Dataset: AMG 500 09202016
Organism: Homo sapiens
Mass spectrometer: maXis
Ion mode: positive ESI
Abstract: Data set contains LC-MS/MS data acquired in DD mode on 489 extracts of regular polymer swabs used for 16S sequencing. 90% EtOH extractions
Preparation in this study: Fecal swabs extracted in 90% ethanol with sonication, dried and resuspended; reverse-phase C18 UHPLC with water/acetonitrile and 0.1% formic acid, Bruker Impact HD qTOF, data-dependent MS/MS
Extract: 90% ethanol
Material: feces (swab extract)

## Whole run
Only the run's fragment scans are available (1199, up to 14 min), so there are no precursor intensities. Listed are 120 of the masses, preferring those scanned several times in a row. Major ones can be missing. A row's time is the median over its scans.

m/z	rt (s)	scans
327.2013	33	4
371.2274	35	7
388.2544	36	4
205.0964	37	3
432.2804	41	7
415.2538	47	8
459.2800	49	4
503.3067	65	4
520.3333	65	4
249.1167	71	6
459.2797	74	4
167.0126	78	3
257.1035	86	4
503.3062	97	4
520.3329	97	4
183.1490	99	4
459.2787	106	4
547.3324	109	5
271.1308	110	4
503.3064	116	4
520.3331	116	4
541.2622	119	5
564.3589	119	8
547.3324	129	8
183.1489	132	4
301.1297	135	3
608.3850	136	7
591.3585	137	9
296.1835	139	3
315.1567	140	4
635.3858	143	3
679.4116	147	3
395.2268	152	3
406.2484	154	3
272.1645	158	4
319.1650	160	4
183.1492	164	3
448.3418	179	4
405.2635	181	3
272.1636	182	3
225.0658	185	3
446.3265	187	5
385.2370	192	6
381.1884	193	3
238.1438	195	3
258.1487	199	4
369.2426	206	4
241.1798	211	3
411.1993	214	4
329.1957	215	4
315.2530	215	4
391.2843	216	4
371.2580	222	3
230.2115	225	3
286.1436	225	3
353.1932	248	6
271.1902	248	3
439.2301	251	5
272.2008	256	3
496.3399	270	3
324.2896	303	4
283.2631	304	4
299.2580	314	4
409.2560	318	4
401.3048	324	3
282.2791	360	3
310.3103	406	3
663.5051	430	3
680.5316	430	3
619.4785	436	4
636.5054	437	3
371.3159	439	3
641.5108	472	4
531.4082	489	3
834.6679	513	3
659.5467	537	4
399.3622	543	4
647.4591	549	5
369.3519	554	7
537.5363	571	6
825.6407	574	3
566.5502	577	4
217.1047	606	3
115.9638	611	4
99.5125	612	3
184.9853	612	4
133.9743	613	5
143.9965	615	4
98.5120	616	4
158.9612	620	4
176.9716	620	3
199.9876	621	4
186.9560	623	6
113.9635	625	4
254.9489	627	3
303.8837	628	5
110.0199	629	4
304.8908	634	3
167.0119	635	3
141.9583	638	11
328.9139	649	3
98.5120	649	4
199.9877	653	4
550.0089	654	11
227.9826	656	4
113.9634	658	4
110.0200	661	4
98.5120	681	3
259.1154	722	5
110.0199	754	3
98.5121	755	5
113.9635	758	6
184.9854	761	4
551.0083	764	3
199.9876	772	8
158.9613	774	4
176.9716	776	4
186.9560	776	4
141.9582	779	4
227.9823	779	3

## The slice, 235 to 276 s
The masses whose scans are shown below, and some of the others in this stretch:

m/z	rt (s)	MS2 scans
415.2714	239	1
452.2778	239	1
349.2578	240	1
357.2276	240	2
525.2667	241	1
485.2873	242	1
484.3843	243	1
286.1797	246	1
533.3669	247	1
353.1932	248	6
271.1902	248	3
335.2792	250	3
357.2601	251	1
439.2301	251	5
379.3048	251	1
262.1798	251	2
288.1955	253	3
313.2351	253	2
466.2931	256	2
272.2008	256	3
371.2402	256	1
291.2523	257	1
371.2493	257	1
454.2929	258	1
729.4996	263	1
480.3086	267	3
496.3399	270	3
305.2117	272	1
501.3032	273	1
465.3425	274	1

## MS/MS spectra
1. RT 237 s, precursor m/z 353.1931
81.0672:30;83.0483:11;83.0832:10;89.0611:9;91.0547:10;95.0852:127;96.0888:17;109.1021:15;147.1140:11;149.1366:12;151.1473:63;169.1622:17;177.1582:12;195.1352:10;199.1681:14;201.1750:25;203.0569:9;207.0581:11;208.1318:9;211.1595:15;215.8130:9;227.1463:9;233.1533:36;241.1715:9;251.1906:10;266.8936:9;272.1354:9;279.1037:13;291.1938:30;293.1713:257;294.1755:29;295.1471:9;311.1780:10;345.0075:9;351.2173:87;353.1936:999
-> C17H30NaO6+; most likely C17H30O6 as [M+Na]+. No structure assigned. (p = 0.95).
Assigned peaks:
  m/z 83.0483 C5H7O+
  m/z 91.0547 C7H7+
  m/z 95.0852 C7H11+
  m/z 151.1473 C11H19+
  m/z 195.1352 C10H20NaO2+
  m/z 199.1681 C12H23O2+
  m/z 233.1533 C15H21O2+
  m/z 293.1713 C15H26NaO4+ (loss of C2H4O2)
  m/z 353.1936 C17H30NaO6+ precursor
Structure candidates for C17H30O6 [M+Na]+, most likely first:
  (3,7-diacetyloxy-2,8-dimethylnonan-5-yl) acetate, CC(=O)OC(CC(OC(C)=O)C(C)C)CC(OC(C)=O)C(C)C: 11%
  2,2-bis(acetyloxymethyl)nonyl acetate, CCCCCCCC(COC(C)=O)(COC(C)=O)COC(C)=O: 11%
  something else: 78%

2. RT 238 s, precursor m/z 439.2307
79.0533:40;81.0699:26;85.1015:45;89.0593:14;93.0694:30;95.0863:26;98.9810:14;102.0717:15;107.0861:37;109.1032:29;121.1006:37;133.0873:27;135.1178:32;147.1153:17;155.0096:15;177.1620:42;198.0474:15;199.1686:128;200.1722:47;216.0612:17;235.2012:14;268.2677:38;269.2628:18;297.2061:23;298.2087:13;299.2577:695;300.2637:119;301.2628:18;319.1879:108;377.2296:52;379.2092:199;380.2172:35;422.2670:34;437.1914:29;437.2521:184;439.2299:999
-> C21H36NaO8+; most likely C21H36O8 as [M+Na]+. No structure assigned. (p = 0.96).
Assigned peaks:
  m/z 79.0533 C6H7+
  m/z 85.1015 C6H13+
  m/z 93.0694 C7H9+
  m/z 107.0861 C8H11+
  m/z 121.1006 C9H13+
  m/z 199.1686 C12H23O2+
  m/z 299.2577 C18H35O3+
  m/z 319.1879 C17H28NaO4+
  m/z 377.2296 C20H34NaO5+ (loss of CH2O3)
  m/z 379.2092 C19H32NaO6+ (loss of C2H4O2)
  m/z 439.2299 C21H36NaO8+ precursor

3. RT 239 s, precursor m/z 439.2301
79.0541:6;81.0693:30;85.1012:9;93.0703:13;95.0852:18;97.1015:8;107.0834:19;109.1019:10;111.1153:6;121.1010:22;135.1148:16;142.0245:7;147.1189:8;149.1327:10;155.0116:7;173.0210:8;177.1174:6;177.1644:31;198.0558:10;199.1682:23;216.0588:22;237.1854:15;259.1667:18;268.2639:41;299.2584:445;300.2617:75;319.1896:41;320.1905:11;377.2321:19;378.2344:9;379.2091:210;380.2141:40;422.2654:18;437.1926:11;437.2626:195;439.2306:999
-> C21H36NaO8+; most likely C21H36O8 as [M+Na]+. No structure assigned. (p = 0.93).
Assigned peaks:
  m/z 81.0693 C6H9+
  m/z 95.0852 C7H11+
  m/z 121.1010 C9H13+
  m/z 177.1644 C13H21+
  m/z 199.1682 C12H23O2+
  m/z 259.1667 C15H24NaO2+
  m/z 299.2584 C18H35O3+
  m/z 319.1896 C19H27O4+
  m/z 379.2091 C19H32NaO6+ (loss of C2H4O2)
  m/z 439.2306 C21H36NaO8+ precursor

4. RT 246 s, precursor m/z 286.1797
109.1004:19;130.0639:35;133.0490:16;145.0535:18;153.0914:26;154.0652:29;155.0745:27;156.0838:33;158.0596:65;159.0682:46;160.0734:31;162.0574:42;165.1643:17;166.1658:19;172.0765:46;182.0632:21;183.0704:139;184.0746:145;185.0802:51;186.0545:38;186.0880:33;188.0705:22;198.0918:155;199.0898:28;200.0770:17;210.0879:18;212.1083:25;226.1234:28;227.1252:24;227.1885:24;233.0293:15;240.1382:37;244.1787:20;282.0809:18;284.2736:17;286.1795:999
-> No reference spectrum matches. No confident formula. Neutral losses: C2H6O to 240.1382. Small ions: 154.0652 C11H8N+, 109.1004 C8H13+.

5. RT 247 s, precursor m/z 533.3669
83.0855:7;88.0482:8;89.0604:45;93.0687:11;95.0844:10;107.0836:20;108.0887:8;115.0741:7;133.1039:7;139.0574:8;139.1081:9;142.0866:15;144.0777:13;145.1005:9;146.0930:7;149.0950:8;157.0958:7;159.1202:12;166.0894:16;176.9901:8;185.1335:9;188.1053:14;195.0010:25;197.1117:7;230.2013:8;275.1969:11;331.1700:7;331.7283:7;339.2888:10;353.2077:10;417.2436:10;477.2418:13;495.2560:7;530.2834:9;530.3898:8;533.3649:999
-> The ion is C26H54NaO9+. This ion alone may not settle the call.

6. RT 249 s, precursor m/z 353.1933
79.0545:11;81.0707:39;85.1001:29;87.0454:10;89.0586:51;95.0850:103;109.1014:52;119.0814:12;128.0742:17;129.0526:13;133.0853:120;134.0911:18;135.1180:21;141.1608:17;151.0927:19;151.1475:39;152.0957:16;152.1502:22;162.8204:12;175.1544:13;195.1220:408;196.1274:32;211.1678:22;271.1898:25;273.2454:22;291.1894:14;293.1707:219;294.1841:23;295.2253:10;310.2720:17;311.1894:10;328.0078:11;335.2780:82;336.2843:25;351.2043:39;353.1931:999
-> C17H30NaO6+; most likely C17H30O6 as [M+Na]+. No structure assigned. (p = 0.95).
Assigned peaks:
  m/z 81.0707 C6H9+
  m/z 85.1001 C6H13+
  m/z 89.0586 C4H9O2+
  m/z 95.0850 C7H11+
  m/z 109.1014 C8H13+
  m/z 133.0853 C6H13O3+
  m/z 151.1475 C11H19+
  m/z 195.1220 C8H19O5+
  m/z 271.1898 C15H27O4+ (loss of C2H3NaO2)
  m/z 293.1707 C15H26NaO4+ (loss of C2H4O2)
  m/z 353.1931 C17H30NaO6+ precursor
Structure candidates for C17H30O6 [M+Na]+, most likely first:
  CCCCCCCCC(OC(C)=O)C(COC(C)=O)OC(C)=O (in silico): 5%
  2,2-bis(acetyloxymethyl)nonyl acetate, CCCCCCCC(COC(C)=O)(COC(C)=O)COC(C)=O: 5%
  something else: 90%

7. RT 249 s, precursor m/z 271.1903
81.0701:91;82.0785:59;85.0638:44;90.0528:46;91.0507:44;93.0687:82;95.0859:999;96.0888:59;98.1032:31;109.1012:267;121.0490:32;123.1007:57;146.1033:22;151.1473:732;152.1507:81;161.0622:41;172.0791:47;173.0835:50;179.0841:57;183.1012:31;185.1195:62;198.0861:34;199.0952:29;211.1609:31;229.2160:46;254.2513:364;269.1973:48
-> C15H27O4+; most likely C15H26O4 as [M+H]+. No structure assigned. (p = 0.91).
Assigned peaks:
  m/z 81.0701 C6H9+
  m/z 85.0638 C5H9O+
  m/z 95.0859 C7H11+
  m/z 109.1012 C8H13+
  m/z 151.1473 C11H19+

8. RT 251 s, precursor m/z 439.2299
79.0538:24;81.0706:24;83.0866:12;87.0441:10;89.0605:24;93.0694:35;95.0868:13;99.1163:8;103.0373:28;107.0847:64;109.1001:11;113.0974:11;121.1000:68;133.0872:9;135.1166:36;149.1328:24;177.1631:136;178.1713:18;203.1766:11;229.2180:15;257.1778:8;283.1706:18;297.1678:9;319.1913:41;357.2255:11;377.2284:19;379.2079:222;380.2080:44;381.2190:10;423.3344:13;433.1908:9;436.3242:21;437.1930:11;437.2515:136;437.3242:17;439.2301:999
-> C21H36NaO8+; most likely C21H36O8 as [M+Na]+. No structure assigned. (p = 0.95). Likely class: Carboxylic acids and derivatives.
Assigned peaks:
  m/z 79.0538 C6H7+
  m/z 81.0706 C6H9+
  m/z 87.0441 C4H7O2+
  m/z 89.0605 C4H9O2+
  m/z 93.0694 C7H9+
  m/z 107.0847 C8H11+
  m/z 109.1001 C8H13+
  m/z 135.1166 C10H15+
  m/z 149.1328 C11H17+
  m/z 177.1631 C13H21+
  m/z 297.1678 C14H26NaO5+
  m/z 377.2284 C20H34NaO5+ (loss of CH2O3)
  m/z 379.2079 C19H32NaO6+ (loss of C2H4O2)
  m/z 439.2301 C21H36NaO8+ precursor

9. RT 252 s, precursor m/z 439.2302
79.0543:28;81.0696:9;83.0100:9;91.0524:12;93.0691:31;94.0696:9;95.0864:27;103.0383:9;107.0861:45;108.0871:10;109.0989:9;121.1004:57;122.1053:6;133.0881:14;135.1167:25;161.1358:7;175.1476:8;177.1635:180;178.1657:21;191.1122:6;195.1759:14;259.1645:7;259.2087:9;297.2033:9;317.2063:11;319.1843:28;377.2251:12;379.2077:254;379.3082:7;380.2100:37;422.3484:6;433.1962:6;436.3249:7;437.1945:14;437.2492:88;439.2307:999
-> C21H36NaO8+; most likely C21H36O8 as [M+Na]+. No structure assigned. (p = 0.96). Likely class: Carboxylic acids and derivatives.
Assigned peaks:
  m/z 79.0543 C6H7+
  m/z 93.0691 C7H9+
  m/z 107.0861 C8H11+
  m/z 121.1004 C9H13+
  m/z 135.1167 C10H15+
  m/z 177.1635 C13H21+
  m/z 379.2077 C19H32NaO6+ (loss of C2H4O2)
  m/z 439.2307 C21H36NaO8+ precursor

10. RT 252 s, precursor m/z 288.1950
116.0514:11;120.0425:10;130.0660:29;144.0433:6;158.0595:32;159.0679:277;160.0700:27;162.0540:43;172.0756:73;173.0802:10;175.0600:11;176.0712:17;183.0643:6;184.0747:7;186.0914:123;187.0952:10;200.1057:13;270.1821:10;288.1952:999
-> The ion is C18H26NO2+. (p = 1.00). Likely class: Quinolines and derivatives.
Assigned peaks:
  m/z 158.0595 C10H8NO+
  m/z 159.0679 C10H9NO+•
  m/z 162.0540 C9H8NO2+
  m/z 172.0756 C11H10NO+
  m/z 176.0712 C10H10NO2+
  m/z 186.0914 C12H12NO+
  m/z 200.1057 C13H14NO+ (loss of C5H12O)
  m/z 288.1952 C18H26NO2+ precursor

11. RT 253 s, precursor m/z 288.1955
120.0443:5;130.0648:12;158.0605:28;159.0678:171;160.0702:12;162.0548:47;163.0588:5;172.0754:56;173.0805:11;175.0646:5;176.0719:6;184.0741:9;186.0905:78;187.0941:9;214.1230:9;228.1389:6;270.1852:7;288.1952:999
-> The ion is C18H26NO2+. (p = 1.00). Likely class: Quinolines and derivatives.
Assigned peaks:
  m/z 130.0648 C9H8N+
  m/z 158.0605 C10H8NO+
  m/z 159.0678 C10H9NO+•
  m/z 162.0548 C9H8NO2+
  m/z 172.0754 C11H10NO+
  m/z 186.0905 C12H12NO+
  m/z 214.1230 C14H16NO+ (loss of C4H10O)
  m/z 270.1852 C18H24NO+ (loss of H2O)
  m/z 288.1952 C18H26NO2+ precursor

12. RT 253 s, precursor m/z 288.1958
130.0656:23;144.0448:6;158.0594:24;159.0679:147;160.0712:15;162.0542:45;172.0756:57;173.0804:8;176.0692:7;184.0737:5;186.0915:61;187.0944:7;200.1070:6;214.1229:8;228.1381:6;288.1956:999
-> The ion is C18H26NO2+. (p = 1.00). Likely class: Quinolines and derivatives.
Assigned peaks:
  m/z 130.0656 C9H8N+
  m/z 144.0448 C9H6NO+
  m/z 158.0594 C10H8NO+
  m/z 159.0679 C10H9NO+•
  m/z 162.0542 C9H8NO2+
  m/z 172.0756 C11H10NO+
  m/z 186.0915 C12H12NO+
  m/z 200.1070 C13H14NO+ (loss of C5H12O)
  m/z 214.1229 C14H16NO+ (loss of C4H10O)
  m/z 228.1381 C15H18NO+ (loss of C3H8O)
  m/z 288.1956 C18H26NO2+ precursor

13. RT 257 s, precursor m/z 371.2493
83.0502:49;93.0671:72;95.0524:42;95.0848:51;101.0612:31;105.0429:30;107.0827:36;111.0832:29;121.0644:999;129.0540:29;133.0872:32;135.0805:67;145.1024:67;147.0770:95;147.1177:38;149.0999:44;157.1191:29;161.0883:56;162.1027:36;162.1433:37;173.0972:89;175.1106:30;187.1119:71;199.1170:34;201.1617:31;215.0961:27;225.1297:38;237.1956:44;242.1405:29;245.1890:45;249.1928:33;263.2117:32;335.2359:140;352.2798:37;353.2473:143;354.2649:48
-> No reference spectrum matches. No confident formula. Small ions: 135.0805 C9H11O+, 121.0644 C8H9O+, 95.0848 C7H11+.

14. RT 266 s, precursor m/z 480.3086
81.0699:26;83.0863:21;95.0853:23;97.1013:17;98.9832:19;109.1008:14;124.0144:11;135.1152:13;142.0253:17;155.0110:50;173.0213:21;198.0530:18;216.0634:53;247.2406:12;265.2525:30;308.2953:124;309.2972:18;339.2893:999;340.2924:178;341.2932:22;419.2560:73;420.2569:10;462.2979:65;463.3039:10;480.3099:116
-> Fragments are those of a lysophosphatidylethanolamine. Mass fits LPE 18:1, C23H46NO7P, as [M+H]+.
Assigned peaks:
  m/z 155.0110 C3H8O5P+
  m/z 216.0634 C5H15NO6P+
  m/z 308.2953 C20H38NO+
  m/z 339.2893 C21H39O3+
  m/z 419.2560 C21H40O6P+ (loss of C2H7NO)
  m/z 462.2979 C23H45NO6P+ (loss of H2O)
  m/z 480.3099 C23H47NO7P+ precursor

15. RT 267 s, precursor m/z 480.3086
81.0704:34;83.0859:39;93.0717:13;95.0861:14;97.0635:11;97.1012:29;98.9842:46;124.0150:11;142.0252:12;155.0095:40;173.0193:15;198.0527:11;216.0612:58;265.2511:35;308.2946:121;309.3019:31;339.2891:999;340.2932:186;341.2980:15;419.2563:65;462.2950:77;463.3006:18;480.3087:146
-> Level 3: LPE 18:1 | C23H46NO7P | [M+H]+.
Assigned peaks:
  m/z 98.9842 H4O4P+
  m/z 155.0095 C3H8O5P+
  m/z 308.2946 C20H38NO+
  m/z 339.2891 C21H39O3+
  m/z 419.2563 C21H40O6P+ (loss of C2H7NO)
  m/z 480.3087 C23H47NO7P+ precursor

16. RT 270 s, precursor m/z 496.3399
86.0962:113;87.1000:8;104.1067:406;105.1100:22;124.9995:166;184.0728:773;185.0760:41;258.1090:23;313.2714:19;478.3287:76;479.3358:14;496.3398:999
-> Level 3: LPC 16:0 | C24H50NO7P | [M+H]+.
Assigned peaks:
  m/z 86.0962 C5H12N+
  m/z 104.1067 C5H14NO+
  m/z 124.9995 C2H6O4P+
  m/z 184.0728 C5H15NO4P+
  m/z 478.3287 C24H49NO6P+ (loss of H2O)
  m/z 496.3398 C24H51NO7P+ precursor

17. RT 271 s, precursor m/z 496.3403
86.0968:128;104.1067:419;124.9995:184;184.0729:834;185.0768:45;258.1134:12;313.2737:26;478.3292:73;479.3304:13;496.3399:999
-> lysophosphatidylcholine; LPC 16:0; C24H50NO7P; [M+H]+. Branching and the place of the chain on the backbone are not determined.
Assigned peaks:
  m/z 86.0968 C5H12N+
  m/z 104.1067 C5H14NO+
  m/z 124.9995 C2H6O4P+
  m/z 184.0729 C5H15NO4P+
  m/z 478.3292 C24H49NO6P+ (loss of H2O)
  m/z 496.3399 C24H51NO7P+ precursor

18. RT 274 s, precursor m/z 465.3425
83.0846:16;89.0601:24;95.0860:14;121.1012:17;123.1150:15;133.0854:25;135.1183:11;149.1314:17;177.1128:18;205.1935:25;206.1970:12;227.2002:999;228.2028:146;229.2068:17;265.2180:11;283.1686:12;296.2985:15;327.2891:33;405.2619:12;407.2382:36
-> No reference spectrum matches. Tentative formulas, best first: C24H49O8+ 0.52. The first would be C24H48O8 as [M+H]+.

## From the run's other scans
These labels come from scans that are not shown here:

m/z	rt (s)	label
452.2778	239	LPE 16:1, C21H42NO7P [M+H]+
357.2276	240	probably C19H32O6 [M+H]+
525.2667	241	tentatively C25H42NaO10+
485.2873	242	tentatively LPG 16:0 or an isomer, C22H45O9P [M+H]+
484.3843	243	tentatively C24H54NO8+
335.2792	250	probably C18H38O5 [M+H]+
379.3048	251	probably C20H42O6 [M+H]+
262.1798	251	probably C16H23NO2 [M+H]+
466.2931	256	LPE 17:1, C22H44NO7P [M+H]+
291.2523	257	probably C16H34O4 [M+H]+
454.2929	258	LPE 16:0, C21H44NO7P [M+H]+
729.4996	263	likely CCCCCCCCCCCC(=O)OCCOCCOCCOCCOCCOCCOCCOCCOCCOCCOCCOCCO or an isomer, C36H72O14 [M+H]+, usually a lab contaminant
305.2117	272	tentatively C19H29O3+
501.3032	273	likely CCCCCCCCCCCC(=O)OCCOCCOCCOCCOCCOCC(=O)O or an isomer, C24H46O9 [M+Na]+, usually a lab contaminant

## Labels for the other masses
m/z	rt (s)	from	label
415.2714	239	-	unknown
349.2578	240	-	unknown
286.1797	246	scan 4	unknown
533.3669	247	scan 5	probably C26H54NaO9+
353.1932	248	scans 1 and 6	probably C17H30O6 [M+Na]+
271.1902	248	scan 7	probably C15H26O4 [M+H]+
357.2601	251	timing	probably [M+Na]+ of the molecule that gives 335.2792 (C18H38O5)
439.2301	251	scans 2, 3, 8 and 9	probably C21H36O8 [M+Na]+
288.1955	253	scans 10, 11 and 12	C18H26NO2+
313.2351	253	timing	probably [M+Na]+ of the molecule that gives 291.2523 (C16H34O4)
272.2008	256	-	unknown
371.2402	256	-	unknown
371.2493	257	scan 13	unknown
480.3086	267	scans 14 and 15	LPE 18:1, C23H46NO7P [M+H]+
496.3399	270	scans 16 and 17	LPC 16:0, C24H50NO7P [M+H]+
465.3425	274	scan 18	unknown

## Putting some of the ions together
- At 250 s, 2 masses probably come from one molecule, C18H38O5: 335.2792 [M+H]+ and 357.2601 [M+Na]+.
- At 257 s, 2 masses probably come from one molecule, C16H34O4: 291.2523 [M+H]+ and 313.2351 [M+Na]+.